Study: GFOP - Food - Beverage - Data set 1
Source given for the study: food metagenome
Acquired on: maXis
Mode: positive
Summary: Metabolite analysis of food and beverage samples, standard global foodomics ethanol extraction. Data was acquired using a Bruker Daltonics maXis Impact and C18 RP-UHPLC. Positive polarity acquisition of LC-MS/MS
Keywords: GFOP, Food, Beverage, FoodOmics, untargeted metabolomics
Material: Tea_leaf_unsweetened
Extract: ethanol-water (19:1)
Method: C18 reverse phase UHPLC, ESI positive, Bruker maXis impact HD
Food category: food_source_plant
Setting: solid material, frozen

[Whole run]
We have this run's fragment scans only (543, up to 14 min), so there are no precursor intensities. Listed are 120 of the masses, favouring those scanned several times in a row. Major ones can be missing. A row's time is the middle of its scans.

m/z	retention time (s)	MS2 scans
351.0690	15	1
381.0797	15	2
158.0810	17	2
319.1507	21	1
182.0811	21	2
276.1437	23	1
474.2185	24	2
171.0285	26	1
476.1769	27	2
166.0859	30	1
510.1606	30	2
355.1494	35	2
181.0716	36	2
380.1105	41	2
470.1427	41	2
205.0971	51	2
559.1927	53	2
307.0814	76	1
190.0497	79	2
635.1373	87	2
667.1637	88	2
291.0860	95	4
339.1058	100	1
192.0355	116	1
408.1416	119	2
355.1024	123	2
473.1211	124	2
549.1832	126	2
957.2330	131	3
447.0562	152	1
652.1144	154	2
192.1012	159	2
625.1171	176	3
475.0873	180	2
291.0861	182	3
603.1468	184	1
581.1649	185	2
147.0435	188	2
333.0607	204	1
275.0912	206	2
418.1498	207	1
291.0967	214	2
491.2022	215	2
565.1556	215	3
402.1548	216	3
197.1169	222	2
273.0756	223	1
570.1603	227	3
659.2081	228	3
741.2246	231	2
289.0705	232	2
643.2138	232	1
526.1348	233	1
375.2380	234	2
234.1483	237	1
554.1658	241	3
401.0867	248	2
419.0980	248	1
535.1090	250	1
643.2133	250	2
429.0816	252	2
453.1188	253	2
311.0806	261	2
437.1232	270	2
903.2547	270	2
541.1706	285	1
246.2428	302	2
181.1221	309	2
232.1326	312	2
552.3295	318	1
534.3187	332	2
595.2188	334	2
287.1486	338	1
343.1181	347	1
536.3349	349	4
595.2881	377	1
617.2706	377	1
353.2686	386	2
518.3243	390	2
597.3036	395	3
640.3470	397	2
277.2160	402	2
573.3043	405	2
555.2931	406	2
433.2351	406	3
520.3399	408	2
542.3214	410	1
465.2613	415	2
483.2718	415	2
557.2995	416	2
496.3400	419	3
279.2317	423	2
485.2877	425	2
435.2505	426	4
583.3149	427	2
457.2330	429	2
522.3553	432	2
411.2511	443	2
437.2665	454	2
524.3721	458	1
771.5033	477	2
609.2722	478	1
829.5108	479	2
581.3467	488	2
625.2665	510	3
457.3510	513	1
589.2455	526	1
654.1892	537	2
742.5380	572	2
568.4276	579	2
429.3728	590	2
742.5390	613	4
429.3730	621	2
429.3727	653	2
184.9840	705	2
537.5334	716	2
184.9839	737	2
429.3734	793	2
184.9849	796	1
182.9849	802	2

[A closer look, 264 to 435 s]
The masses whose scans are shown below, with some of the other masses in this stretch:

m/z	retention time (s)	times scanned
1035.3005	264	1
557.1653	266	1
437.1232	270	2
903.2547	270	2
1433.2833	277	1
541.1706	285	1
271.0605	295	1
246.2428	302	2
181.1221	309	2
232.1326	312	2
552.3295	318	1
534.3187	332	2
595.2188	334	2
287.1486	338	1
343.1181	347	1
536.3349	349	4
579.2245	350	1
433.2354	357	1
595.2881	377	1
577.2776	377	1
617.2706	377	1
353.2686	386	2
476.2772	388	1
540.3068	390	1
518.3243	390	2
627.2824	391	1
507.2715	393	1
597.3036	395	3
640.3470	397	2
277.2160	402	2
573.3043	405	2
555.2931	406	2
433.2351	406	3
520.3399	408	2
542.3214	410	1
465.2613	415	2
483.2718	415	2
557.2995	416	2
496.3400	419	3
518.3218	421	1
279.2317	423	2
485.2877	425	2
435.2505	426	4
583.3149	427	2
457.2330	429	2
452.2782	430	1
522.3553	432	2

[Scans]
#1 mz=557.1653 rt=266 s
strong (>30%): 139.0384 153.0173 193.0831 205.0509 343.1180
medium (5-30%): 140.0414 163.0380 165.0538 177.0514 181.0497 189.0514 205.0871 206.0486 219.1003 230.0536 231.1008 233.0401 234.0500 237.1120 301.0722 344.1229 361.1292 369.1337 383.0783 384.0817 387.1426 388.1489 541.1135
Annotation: C28H29O12+; most likely C28H28O12 as [M+H]+. No structure assigned.
Peak assignments:
- 139.0384: C7H7O3+
- 153.0173: C7H5O4+
- 163.0380: C9H7O3+
- 165.0538: C9H9O3+
- 181.0497: C9H9O4+
- 219.1003: C13H15O3+
- 231.1008: C14H15O3+
- 237.1120: C13H17O4+
- 343.1180: C19H19O6+
- 369.1337: C21H21O6+ loss of C7H8O6
- 384.0817: C20H16O8+•
- 387.1426: C21H23O7+ loss of C7H6O5
- 388.1489: C21H24O7+•

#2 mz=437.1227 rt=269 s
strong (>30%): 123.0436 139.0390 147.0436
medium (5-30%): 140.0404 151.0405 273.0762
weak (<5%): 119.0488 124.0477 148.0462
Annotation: C24H21O8+; most likely C24H20O8 as [M+H]+. No structure assigned.
Peak assignments:
- 123.0436: C7H7O2+
- 139.0390: C7H7O3+
- 147.0436: C9H7O2+
- 273.0762: C15H13O5+ loss of C9H8O3
Structure candidates for C24H20O8 [M+H]+, most likely first:
- O=C(C=Cc1ccc(O)cc1)OC1Cc2c(O)cc(O)cc2OC1c1ccc(O)c(O)c1 (in silico): 0.20
- none of these: 0.80

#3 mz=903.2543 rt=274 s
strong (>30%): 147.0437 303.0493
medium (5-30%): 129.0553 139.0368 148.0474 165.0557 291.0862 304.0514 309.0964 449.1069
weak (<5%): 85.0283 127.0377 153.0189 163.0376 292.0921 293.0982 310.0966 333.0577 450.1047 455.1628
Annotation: Composition C42H47O22+; not identified further.
Peak assignments:
- 147.0437: C9H7O2+
- 291.0862: C15H15O6+
- 303.0493: C15H11O7+
- 309.0964: C15H17O7+
- 449.1069: C21H21O11+

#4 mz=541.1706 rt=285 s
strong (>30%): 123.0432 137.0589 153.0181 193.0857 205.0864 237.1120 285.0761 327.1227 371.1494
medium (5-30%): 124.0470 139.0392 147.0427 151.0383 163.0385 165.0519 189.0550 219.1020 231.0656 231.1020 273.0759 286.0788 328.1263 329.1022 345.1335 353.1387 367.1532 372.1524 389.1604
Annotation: C28H29O11+; most likely C28H28O11 as [M+H]+. No structure assigned.
Peak assignments:
- 123.0432: C7H7O2+
- 137.0589: C8H9O2+
- 139.0392: C7H7O3+
- 147.0427: C9H7O2+
- 151.0383: C8H7O3+
- 153.0181: C7H5O4+
- 163.0385: C9H7O3+
- 189.0550: C11H9O3+
- 193.0857: C11H13O3+
- 205.0864: C12H13O3+
- 219.1020: C13H15O3+
- 231.0656: C13H11O4+
- 231.1020: C14H15O3+
- 237.1120: C13H17O4+
- 273.0759: C15H13O5+
- 285.0761: C16H13O5+
- 327.1227: C19H19O5+
- 329.1022: C18H17O6+
- 345.1335: C19H21O6+ loss of C9H8O5
- 353.1387: C21H21O5+ loss of C7H8O6
- 367.1532: C22H23O5+ loss of C6H6O6
- 371.1494: C21H23O6+ loss of C7H6O5
- 389.1604: C21H25O7+ loss of C7H4O4

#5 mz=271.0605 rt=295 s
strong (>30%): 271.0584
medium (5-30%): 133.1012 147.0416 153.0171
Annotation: Ion formula probably C15H11O5+.
Peak assignments:
- 153.0171: C7H5O4+ loss of C8H6O
- 271.0584: precursor

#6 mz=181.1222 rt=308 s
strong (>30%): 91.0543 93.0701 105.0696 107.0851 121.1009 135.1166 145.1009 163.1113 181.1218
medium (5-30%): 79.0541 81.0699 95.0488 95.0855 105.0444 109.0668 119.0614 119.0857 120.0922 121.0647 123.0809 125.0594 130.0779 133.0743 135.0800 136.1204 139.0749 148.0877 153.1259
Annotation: Level 3: C11H16O2 | [M+H]+ | Dihydroactinidiolide or isomer | CC1(C)CCCC2(C)OC(=O)C=C12.
Peak assignments:
- 79.0541: C6H7+ loss of C5H10O2
- 81.0699: C6H9+ loss of C5H8O2
- 91.0543: C7H7+ loss of C4H10O2
- 93.0701: C7H9+ loss of C4H8O2
- 95.0488: C6H7O+ loss of C5H10O
- 95.0855: C7H11+ loss of C4H6O2
- 105.0696: C8H9+ loss of C3H8O2
- 107.0851: C8H11+ loss of C3H6O2
- 119.0857: C9H11+ loss of C2H6O2
- 120.0922: C9H12+•
- 121.0647: C8H9O+ loss of C3H8O
- 121.1009: C9H13+ loss of C2H4O2
- 123.0809: C8H11O+ loss of C3H6O
- 125.0594: C7H9O2+ loss of C4H8
- 130.0779: C10H10+•
- 135.1166: C10H15+ loss of CH2O2
- 139.0749: C8H11O2+ loss of C3H6
- 145.1009: C11H13+ loss of 2 H2O
- 163.1113: C11H15O+ loss of H2O
- 181.1218: precursor

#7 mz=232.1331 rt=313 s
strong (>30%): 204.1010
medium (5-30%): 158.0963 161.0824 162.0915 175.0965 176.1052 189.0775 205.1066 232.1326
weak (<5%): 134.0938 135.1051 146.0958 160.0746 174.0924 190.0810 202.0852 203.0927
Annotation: C14H18NO2+; most likely C14H17NO2 as [M+H]+. No structure assigned.
Peak assignments:
- 146.0958: C10H12N+ loss of C4H6O2
- 158.0963: C11H12N+ loss of C3H6O2
- 162.0915: C10H12NO+ loss of C4H6O
- 189.0775: C11H11NO2+•
- 204.1010: C12H14NO2+ loss of C2H4
- 232.1326: precursor
Structure candidates for C14H17NO2 [M+H]+, most likely first:
- 6-ethoxy-2,2,4-trimethylquinolin-8-one, CCOC1=CC(=O)C2=NC(C)(C)C=C(C)C2=C1: 0.17
- none of these: 0.83

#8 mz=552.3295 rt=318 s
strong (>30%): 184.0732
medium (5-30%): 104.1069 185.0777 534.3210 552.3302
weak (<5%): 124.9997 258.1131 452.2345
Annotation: Tentatively the lipid LPC 18:2;O2 (C26H50NO9P, [M+H]+).
Peak assignments:
- 104.1069: C5H14NO+
- 124.9997: C2H6O4P+
- 184.0732: C5H15NO4P+
- 258.1131: C15H16NO3+
- 552.3302: precursor

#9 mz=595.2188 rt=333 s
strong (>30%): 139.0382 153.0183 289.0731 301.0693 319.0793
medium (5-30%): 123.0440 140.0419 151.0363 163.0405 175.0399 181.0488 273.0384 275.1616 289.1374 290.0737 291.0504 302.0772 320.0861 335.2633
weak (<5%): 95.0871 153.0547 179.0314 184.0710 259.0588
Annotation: [M+H]+ of C32H34O11; a weak lead is CC(C)=CCCC(C)=CCc1c(O)cc(O)c2c1OC(c1cc(O)c(O)c(O)c1)C(OC(=O)c1cc(O)c(O)c(O)c1)C2 or something close to it.
Peak assignments:
- 123.0440: C7H7O2+
- 139.0382: C7H7O3+
- 153.0183: C7H5O4+
- 153.0547: C8H9O3+
- 181.0488: C9H9O4+
- 273.0384: C14H9O6+
- 291.0504: C14H11O7+
- 301.0693: C16H13O6+
- 319.0793: C16H15O7+
Structure candidates for C32H34O11 [M+H]+, most likely first:
- CC(C)=CCCC(C)=CCc1c(O)cc(O)c2c1OC(c1cc(O)c(O)c(O)c1)C(OC(=O)c1cc(O)c(O)c(O)c1)C2: 0.11
- none of these: 0.89

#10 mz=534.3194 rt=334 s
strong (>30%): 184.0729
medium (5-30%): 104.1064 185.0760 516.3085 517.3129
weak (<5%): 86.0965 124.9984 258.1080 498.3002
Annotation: Likely the lipid PC 18:2 (C26H48NO8P, [M+H]+).
Peak assignments:
- 86.0965: C5H12N+
- 104.1064: C5H14NO+
- 184.0729: C5H15NO4P+
- 516.3085: C26H47NO7P+ loss of H2O

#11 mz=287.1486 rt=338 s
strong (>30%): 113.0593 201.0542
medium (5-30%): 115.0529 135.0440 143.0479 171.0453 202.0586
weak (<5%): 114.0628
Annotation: Tentatively C=C(C)C(=O)OCCOCCOCCOC(=O)C(=C)C (C14H22O6, [M+H]+).
Peak assignments:
- 113.0593: C6H9O2+ loss of C8H14O4
- 115.0529: C9H7+
- 135.0440: C8H7O2+
- 143.0479: C10H7O+
Structure candidates for C14H22O6 [M+H]+, most likely first:
- C=C(C)C(=O)OCCOCCOCCOC(=O)C(=C)C: 0.56
- none of these: 0.44

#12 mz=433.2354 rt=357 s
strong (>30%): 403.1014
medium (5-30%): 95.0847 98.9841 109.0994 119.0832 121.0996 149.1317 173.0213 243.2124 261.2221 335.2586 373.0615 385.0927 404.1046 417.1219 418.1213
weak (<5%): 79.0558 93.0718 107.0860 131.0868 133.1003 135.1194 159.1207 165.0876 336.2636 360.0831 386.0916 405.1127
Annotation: Ion formula probably C21H38O7P+. Some main peaks are unassigned, so the spectrum may be mixed.

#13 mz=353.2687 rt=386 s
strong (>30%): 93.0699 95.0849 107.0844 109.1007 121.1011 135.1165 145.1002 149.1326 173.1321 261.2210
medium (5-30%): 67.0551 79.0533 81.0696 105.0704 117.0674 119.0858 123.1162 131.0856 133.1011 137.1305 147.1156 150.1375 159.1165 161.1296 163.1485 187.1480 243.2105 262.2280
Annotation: Composition C21H37O4+; not identified further.
Peak assignments:
- 79.0533: C6H7+
- 81.0696: C6H9+
- 93.0699: C7H9+
- 95.0849: C7H11+
- 105.0704: C8H9+
- 107.0844: C8H11+
- 109.1007: C8H13+
- 119.0858: C9H11+
- 121.1011: C9H13+
- 123.1162: C9H15+
- 131.0856: C10H11+
- 133.1011: C10H13+
- 135.1165: C10H15+
- 145.1002: C11H13+
- 147.1156: C11H15+
- 149.1326: C11H17+
- 159.1165: C12H15+
- 163.1485: C12H19+ loss of C9H18O4
- 173.1321: C13H17+
- 187.1480: C14H19+
- 243.2105: C18H27+
- 261.2210: C18H29O+ loss of C3H8O3
- 262.2280: C18H30O+•

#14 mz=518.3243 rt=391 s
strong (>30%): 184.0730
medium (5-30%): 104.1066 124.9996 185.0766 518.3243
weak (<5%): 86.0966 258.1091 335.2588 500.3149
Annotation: lysophosphatidylcholine; LPC 18:3; C26H48NO7P; [M+H]+.
Peak assignments:
- 86.0966: C5H12N+
- 104.1066: C5H14NO+
- 124.9996: C2H6O4P+
- 184.0730: C5H15NO4P+
- 518.3243: precursor

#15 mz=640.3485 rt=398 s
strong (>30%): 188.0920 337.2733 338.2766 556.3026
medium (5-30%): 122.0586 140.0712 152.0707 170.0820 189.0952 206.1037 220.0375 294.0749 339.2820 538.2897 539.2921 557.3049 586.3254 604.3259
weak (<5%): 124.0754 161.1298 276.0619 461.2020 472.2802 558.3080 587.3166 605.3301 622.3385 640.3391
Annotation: C29H55NO12P+; most likely C29H54NO12P as [M+H]+. No structure assigned. Likely class: Glycerophospholipids.
Peak assignments:
- 140.0712: C7H10NO2+
- 152.0707: C8H10NO2+
- 188.0920: C8H14NO4+
- 294.0749: C17H12NO4+
- 337.2733: C21H37O3+
- 538.2897: C28H45NO7P+
- 556.3026: C28H47NO8P+
- 604.3259: C29H51NO10P+ loss of 2 H2O
- 640.3391: precursor
Structure candidates for C29H54NO12P [M+H]+, most likely first:
- CCCCCC=CCC=CCCCCCCCC(=O)OCC(O)COP(=O)(O)OCCNCC1(O)OCC(O)C(O)C1O: 0.44
- CCCCCC=CCC=CCCCCCCCC(=O)OC(CO)COP(=O)(O)OCCNCC1(O)OCC(O)C(O)C1O: 0.27
- Hexosyl LPE 18:2, CCCCCC=CCC=CCCCCCCCC(=O)OC(CO)COP(=O)(O)OCCNC1OC(CO)C(O)C(O)C1O: 0.06
- none of these: 0.23

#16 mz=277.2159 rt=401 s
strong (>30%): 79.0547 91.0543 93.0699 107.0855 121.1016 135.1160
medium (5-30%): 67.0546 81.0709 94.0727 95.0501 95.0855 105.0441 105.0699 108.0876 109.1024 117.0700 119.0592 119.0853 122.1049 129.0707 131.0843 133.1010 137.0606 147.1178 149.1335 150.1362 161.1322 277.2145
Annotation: Composition C18H29O2+; not identified further. Possibly formed in the source.
Peak assignments:
- 67.0546: C5H7+
- 79.0547: C6H7+ loss of C12H22O2
- 91.0543: C7H7+ loss of C11H22O2
- 93.0699: C7H9+ loss of C11H20O2
- 95.0855: C7H11+ loss of C11H18O2
- 105.0699: C8H9+ loss of C10H20O2
- 107.0855: C8H11+ loss of C10H18O2
- 117.0700: C9H9+ loss of C9H20O2
- 119.0853: C9H11+ loss of C9H18O2
- 121.1016: C9H13+ loss of C9H16O2
- 131.0843: C10H11+ loss of C8H18O2
- 133.1010: C10H13+ loss of C8H16O2
- 135.1160: C10H15+ loss of C8H14O2
- 161.1322: C12H17+ loss of C6H12O2
- 277.2145: precursor

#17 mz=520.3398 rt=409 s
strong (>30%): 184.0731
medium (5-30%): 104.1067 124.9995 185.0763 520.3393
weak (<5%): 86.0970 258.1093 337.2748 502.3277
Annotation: Level 3: LPC 18:2 | C26H50NO7P | [M+H]+. The chain is known only by its carbons and double bonds.
Peak assignments:
- 104.1067: C5H14NO+
- 124.9995: C2H6O4P+
- 184.0731: C5H15NO4P+
- 520.3393: precursor

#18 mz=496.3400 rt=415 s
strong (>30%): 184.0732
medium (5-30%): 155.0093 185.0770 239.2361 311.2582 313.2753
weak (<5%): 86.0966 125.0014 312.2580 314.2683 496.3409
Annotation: Composition C24H51NO7P+; not identified further.
Peak assignments:
- 155.0093: C3H8O5P+
- 184.0732: C5H15NO4P+
- 239.2361: C16H31O+
- 311.2582: C19H35O3+
- 313.2753: C22H35N+•
- 496.3409: precursor

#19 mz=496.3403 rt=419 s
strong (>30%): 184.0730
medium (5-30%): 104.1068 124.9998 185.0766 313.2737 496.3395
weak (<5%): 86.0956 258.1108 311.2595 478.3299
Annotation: Lipid: LPC 16:0 (C24H50NO7P, [M+H]+).
Peak assignments:
- 104.1068: C5H14NO+
- 124.9998: C2H6O4P+
- 184.0730: C5H15NO4P+
- 313.2737: C19H37O3+ loss of C5H14NO4P
- 478.3299: C24H49NO6P+ loss of H2O
- 496.3395: precursor

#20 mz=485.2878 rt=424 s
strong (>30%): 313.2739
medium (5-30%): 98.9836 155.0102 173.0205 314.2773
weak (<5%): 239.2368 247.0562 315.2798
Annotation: [M+H]+ of LPG 16:0, C22H45O9P; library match, given at the level the spectrum supports. Branching and the place of the chain on the backbone are not determined.
Peak assignments:
- 155.0102: C3H8O5P+
- 173.0205: C3H10O6P+
- 239.2368: C16H31O+
- 247.0562: C6H16O8P+
- 313.2739: C19H37O3+ loss of C3H9O6P

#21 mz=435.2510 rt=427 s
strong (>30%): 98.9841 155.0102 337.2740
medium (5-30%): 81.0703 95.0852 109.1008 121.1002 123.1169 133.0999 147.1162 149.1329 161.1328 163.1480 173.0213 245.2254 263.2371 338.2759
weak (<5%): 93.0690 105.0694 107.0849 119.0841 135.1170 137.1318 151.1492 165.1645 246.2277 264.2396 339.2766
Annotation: Tentatively the lipid LPA 18:2 (C21H39O7P, [M+H]+).
Peak assignments:
- 81.0703: C6H9+
- 95.0852: C7H11+
- 98.9841: H4O4P+
- 109.1008: C8H13+
- 121.1002: C9H13+
- 123.1169: C9H15+
- 133.0999: C10H13+
- 135.1170: C10H15+
- 137.1318: C10H17+
- 147.1162: C11H15+
- 149.1329: C11H17+
- 155.0102: C3H8O5P+
- 161.1328: C12H17+
- 163.1480: C12H19+
- 173.0213: C3H10O6P+
- 245.2254: C18H29+
- 263.2371: C18H31O+ loss of C3H9O6P
- 337.2740: C21H37O3+ loss of H3PO4

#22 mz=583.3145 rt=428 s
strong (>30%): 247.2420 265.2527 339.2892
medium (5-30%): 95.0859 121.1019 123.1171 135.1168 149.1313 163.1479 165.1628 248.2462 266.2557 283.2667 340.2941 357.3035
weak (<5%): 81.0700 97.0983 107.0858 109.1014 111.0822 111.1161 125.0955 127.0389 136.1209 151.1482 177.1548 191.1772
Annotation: C27H51O11S+; most likely C27H50O11S as [M+H]+. No structure assigned.
Peak assignments:
- 95.0859: C7H11+
- 123.1171: C9H15+
- 135.1168: C10H15+
- 149.1313: C11H17+
- 151.1482: C11H19+
- 163.1479: C12H19+
- 165.1628: C12H21+
- 247.2420: C18H31+
- 265.2527: C18H33O+
- 339.2892: C21H39O3+

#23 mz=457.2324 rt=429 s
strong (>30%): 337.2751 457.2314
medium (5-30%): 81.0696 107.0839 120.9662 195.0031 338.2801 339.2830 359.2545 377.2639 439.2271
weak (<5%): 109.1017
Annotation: Comes out with scan 21, and together they fit one molecule, C21H39O7P, as [M+H]+ there and [M+Na]+ here. So this ion is probably C21H39NaO7P+.

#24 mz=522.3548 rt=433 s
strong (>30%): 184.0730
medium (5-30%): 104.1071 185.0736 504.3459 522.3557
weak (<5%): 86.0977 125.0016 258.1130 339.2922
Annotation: [M+H]+ of LPC 18:1, C26H52NO7P (rule-based lipid annotation).
Peak assignments:
- 104.1071: C5H14NO+
- 184.0730: C5H15NO4P+
- 504.3459: C26H51NO6P+ loss of H2O
- 522.3557: precursor

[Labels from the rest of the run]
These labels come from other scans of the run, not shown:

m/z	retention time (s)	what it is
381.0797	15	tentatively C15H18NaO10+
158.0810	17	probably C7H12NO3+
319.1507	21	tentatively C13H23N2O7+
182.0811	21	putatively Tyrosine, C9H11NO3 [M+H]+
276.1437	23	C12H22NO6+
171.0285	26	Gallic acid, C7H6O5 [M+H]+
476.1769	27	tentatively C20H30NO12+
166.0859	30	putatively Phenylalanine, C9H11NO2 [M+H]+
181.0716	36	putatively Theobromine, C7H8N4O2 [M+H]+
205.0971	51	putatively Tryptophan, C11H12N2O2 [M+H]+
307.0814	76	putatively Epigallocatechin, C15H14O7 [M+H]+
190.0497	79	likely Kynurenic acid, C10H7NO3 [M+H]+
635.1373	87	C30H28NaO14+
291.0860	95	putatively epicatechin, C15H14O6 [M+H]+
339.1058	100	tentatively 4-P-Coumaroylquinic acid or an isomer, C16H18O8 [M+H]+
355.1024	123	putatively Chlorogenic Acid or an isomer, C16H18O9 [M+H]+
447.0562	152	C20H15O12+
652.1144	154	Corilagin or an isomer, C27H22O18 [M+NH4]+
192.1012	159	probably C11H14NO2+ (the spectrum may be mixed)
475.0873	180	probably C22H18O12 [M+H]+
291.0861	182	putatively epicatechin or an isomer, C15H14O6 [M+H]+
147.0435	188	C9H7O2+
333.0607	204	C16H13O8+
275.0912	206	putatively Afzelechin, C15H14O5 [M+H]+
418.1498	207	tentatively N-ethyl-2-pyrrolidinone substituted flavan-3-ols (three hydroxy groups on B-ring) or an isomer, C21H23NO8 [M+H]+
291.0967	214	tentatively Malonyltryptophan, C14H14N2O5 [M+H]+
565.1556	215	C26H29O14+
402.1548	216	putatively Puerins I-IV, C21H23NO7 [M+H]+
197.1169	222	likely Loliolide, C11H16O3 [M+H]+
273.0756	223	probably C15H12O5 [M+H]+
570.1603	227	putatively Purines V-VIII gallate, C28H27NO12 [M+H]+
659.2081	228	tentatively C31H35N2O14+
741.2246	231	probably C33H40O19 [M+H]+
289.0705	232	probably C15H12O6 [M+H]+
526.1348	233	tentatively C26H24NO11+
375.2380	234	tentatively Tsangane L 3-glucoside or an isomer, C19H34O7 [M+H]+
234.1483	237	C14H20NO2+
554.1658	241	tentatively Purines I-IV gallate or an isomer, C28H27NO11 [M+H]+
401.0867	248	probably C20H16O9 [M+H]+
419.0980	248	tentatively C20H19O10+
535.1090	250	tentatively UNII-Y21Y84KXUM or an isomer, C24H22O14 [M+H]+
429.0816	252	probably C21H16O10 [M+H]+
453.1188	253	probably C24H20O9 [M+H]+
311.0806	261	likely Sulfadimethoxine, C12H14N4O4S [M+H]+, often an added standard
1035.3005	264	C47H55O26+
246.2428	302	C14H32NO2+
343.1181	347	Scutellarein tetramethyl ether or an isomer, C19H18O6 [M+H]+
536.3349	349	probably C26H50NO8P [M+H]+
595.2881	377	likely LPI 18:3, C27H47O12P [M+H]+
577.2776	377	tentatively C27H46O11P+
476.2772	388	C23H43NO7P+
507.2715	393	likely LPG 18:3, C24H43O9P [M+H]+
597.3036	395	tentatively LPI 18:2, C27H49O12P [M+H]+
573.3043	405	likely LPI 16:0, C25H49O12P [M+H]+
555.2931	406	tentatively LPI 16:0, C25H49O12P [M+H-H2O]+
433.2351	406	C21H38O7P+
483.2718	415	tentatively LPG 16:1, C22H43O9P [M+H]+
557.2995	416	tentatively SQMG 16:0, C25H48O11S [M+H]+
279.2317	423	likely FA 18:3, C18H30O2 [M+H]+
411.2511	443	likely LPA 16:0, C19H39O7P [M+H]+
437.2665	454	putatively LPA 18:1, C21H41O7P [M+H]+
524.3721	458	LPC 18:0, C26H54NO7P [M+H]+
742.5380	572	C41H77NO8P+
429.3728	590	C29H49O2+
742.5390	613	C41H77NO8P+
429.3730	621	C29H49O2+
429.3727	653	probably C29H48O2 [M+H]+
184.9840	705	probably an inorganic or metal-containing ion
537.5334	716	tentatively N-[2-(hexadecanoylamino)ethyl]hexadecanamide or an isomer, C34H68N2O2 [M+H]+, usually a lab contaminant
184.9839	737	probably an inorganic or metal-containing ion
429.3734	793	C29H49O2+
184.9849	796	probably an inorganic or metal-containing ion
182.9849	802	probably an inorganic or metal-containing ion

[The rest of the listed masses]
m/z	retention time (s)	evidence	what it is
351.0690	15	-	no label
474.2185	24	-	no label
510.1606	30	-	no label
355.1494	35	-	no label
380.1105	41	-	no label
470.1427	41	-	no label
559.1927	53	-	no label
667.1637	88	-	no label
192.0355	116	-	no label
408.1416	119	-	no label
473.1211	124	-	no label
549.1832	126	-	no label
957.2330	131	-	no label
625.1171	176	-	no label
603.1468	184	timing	probably [2M+Na]+ of the molecule that gives 291.0861 (putatively epicatechin or an isomer)
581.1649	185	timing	probably [2M+H]+ of the molecule that gives 291.0861 (putatively epicatechin or an isomer)
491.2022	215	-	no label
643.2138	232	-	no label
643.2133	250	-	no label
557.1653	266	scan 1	probably C28H28O12 [M+H]+
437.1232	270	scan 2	probably C24H20O8 [M+H]+
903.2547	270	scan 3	C42H47O22+
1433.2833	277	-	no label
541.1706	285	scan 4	probably C28H28O11 [M+H]+
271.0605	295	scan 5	tentatively C15H11O5+
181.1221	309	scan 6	tentatively Dihydroactinidiolide or an isomer, C11H16O2 [M+H]+
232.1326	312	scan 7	probably C14H17NO2 [M+H]+
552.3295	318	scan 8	tentatively LPC 18:2;O2, C26H50NO9P [M+H]+
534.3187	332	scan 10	likely PC 18:2, C26H48NO8P [M+H]+
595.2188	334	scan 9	tentatively CC(C)=CCCC(C)=CCc1c(O)cc(O)c2c1OC(c1cc(O)c(O)c(O)c1)C(OC(=O)c1cc(O)c(O)c(O)c1)C2 or an isomer, C32H34O11 [M+H]+
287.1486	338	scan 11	tentatively C=C(C)C(=O)OCCOCCOCCOC(=O)C(=C)C, C14H22O6 [M+H]+, usually a lab contaminant
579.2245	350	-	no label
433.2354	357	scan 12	tentatively C21H38O7P+ (the spectrum may be mixed)
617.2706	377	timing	probably [M+Na]+ of the molecule that gives 595.2881 (likely LPI 18:3)
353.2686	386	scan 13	C21H37O4+
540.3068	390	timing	probably [M+Na]+ of the molecule that gives 518.3243 (LPC 18:3)
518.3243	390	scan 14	LPC 18:3, C26H48NO7P [M+H]+
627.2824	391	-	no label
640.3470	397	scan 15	probably C29H54NO12P [M+H]+
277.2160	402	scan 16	C18H29O2+
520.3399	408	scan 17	LPC 18:2, C26H50NO7P [M+H]+
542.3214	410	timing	probably [M+Na]+ of the molecule that gives 520.3399 (LPC 18:2)
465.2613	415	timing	probably [M+H-H2O]+ of the molecule that gives 483.2718 (tentatively LPG 16:1)
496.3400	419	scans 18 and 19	LPC 16:0, C24H50NO7P [M+H]+
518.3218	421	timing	probably [M+Na]+ of the molecule that gives 496.3400 (LPC 16:0)
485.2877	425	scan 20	putatively LPG 16:0, C22H45O9P [M+H]+
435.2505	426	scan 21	tentatively LPA 18:2, C21H39O7P [M+H]+
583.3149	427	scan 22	probably C27H50O11S [M+H]+
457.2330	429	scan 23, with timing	probably [M+Na]+ of the molecule that gives 435.2505 (tentatively LPA 18:2)
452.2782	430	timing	probably [M+NH4]+ of the molecule that gives 435.2505 (tentatively LPA 18:2)
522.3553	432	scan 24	LPC 18:1, C26H52NO7P [M+H]+
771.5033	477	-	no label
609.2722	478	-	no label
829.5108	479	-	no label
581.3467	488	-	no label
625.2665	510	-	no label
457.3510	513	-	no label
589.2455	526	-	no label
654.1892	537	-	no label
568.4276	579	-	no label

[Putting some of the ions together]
- At 182 s, 3 masses probably come from one molecule, putatively epicatechin or an isomer (C15H14O6): 291.0861 [M+H]+, 581.1649 [2M+H]+ and 603.1468 [2M+Na]+.
- At 377 s, 2 masses probably come from one molecule, likely LPI 18:3 (C27H47O12P): 595.2881 [M+H]+ and 617.2706 [M+Na]+.
- At 390 s, 2 masses probably come from one molecule, LPC 18:3 (C26H48NO7P): 518.3243 [M+H]+ and 540.3068 [M+Na]+.
- At 408 s, 2 masses probably come from one molecule, LPC 18:2 (C26H50NO7P): 520.3399 [M+H]+ and 542.3214 [M+Na]+.
- At 415 s, 2 masses probably come from one molecule, tentatively LPG 16:1 (C22H43O9P): 483.2718 [M+H]+ and 465.2613 [M+H-H2O]+.
- At 419 s, 2 masses probably come from one molecule, LPC 16:0 (C24H50NO7P): 496.3400 [M+H]+ and 518.3218 [M+Na]+.
- At 426 s, 3 masses probably come from one molecule, tentatively LPA 18:2 (C21H39O7P): 435.2505 [M+H]+, 457.2330 [M+Na]+ and 452.2782 [M+NH4]+.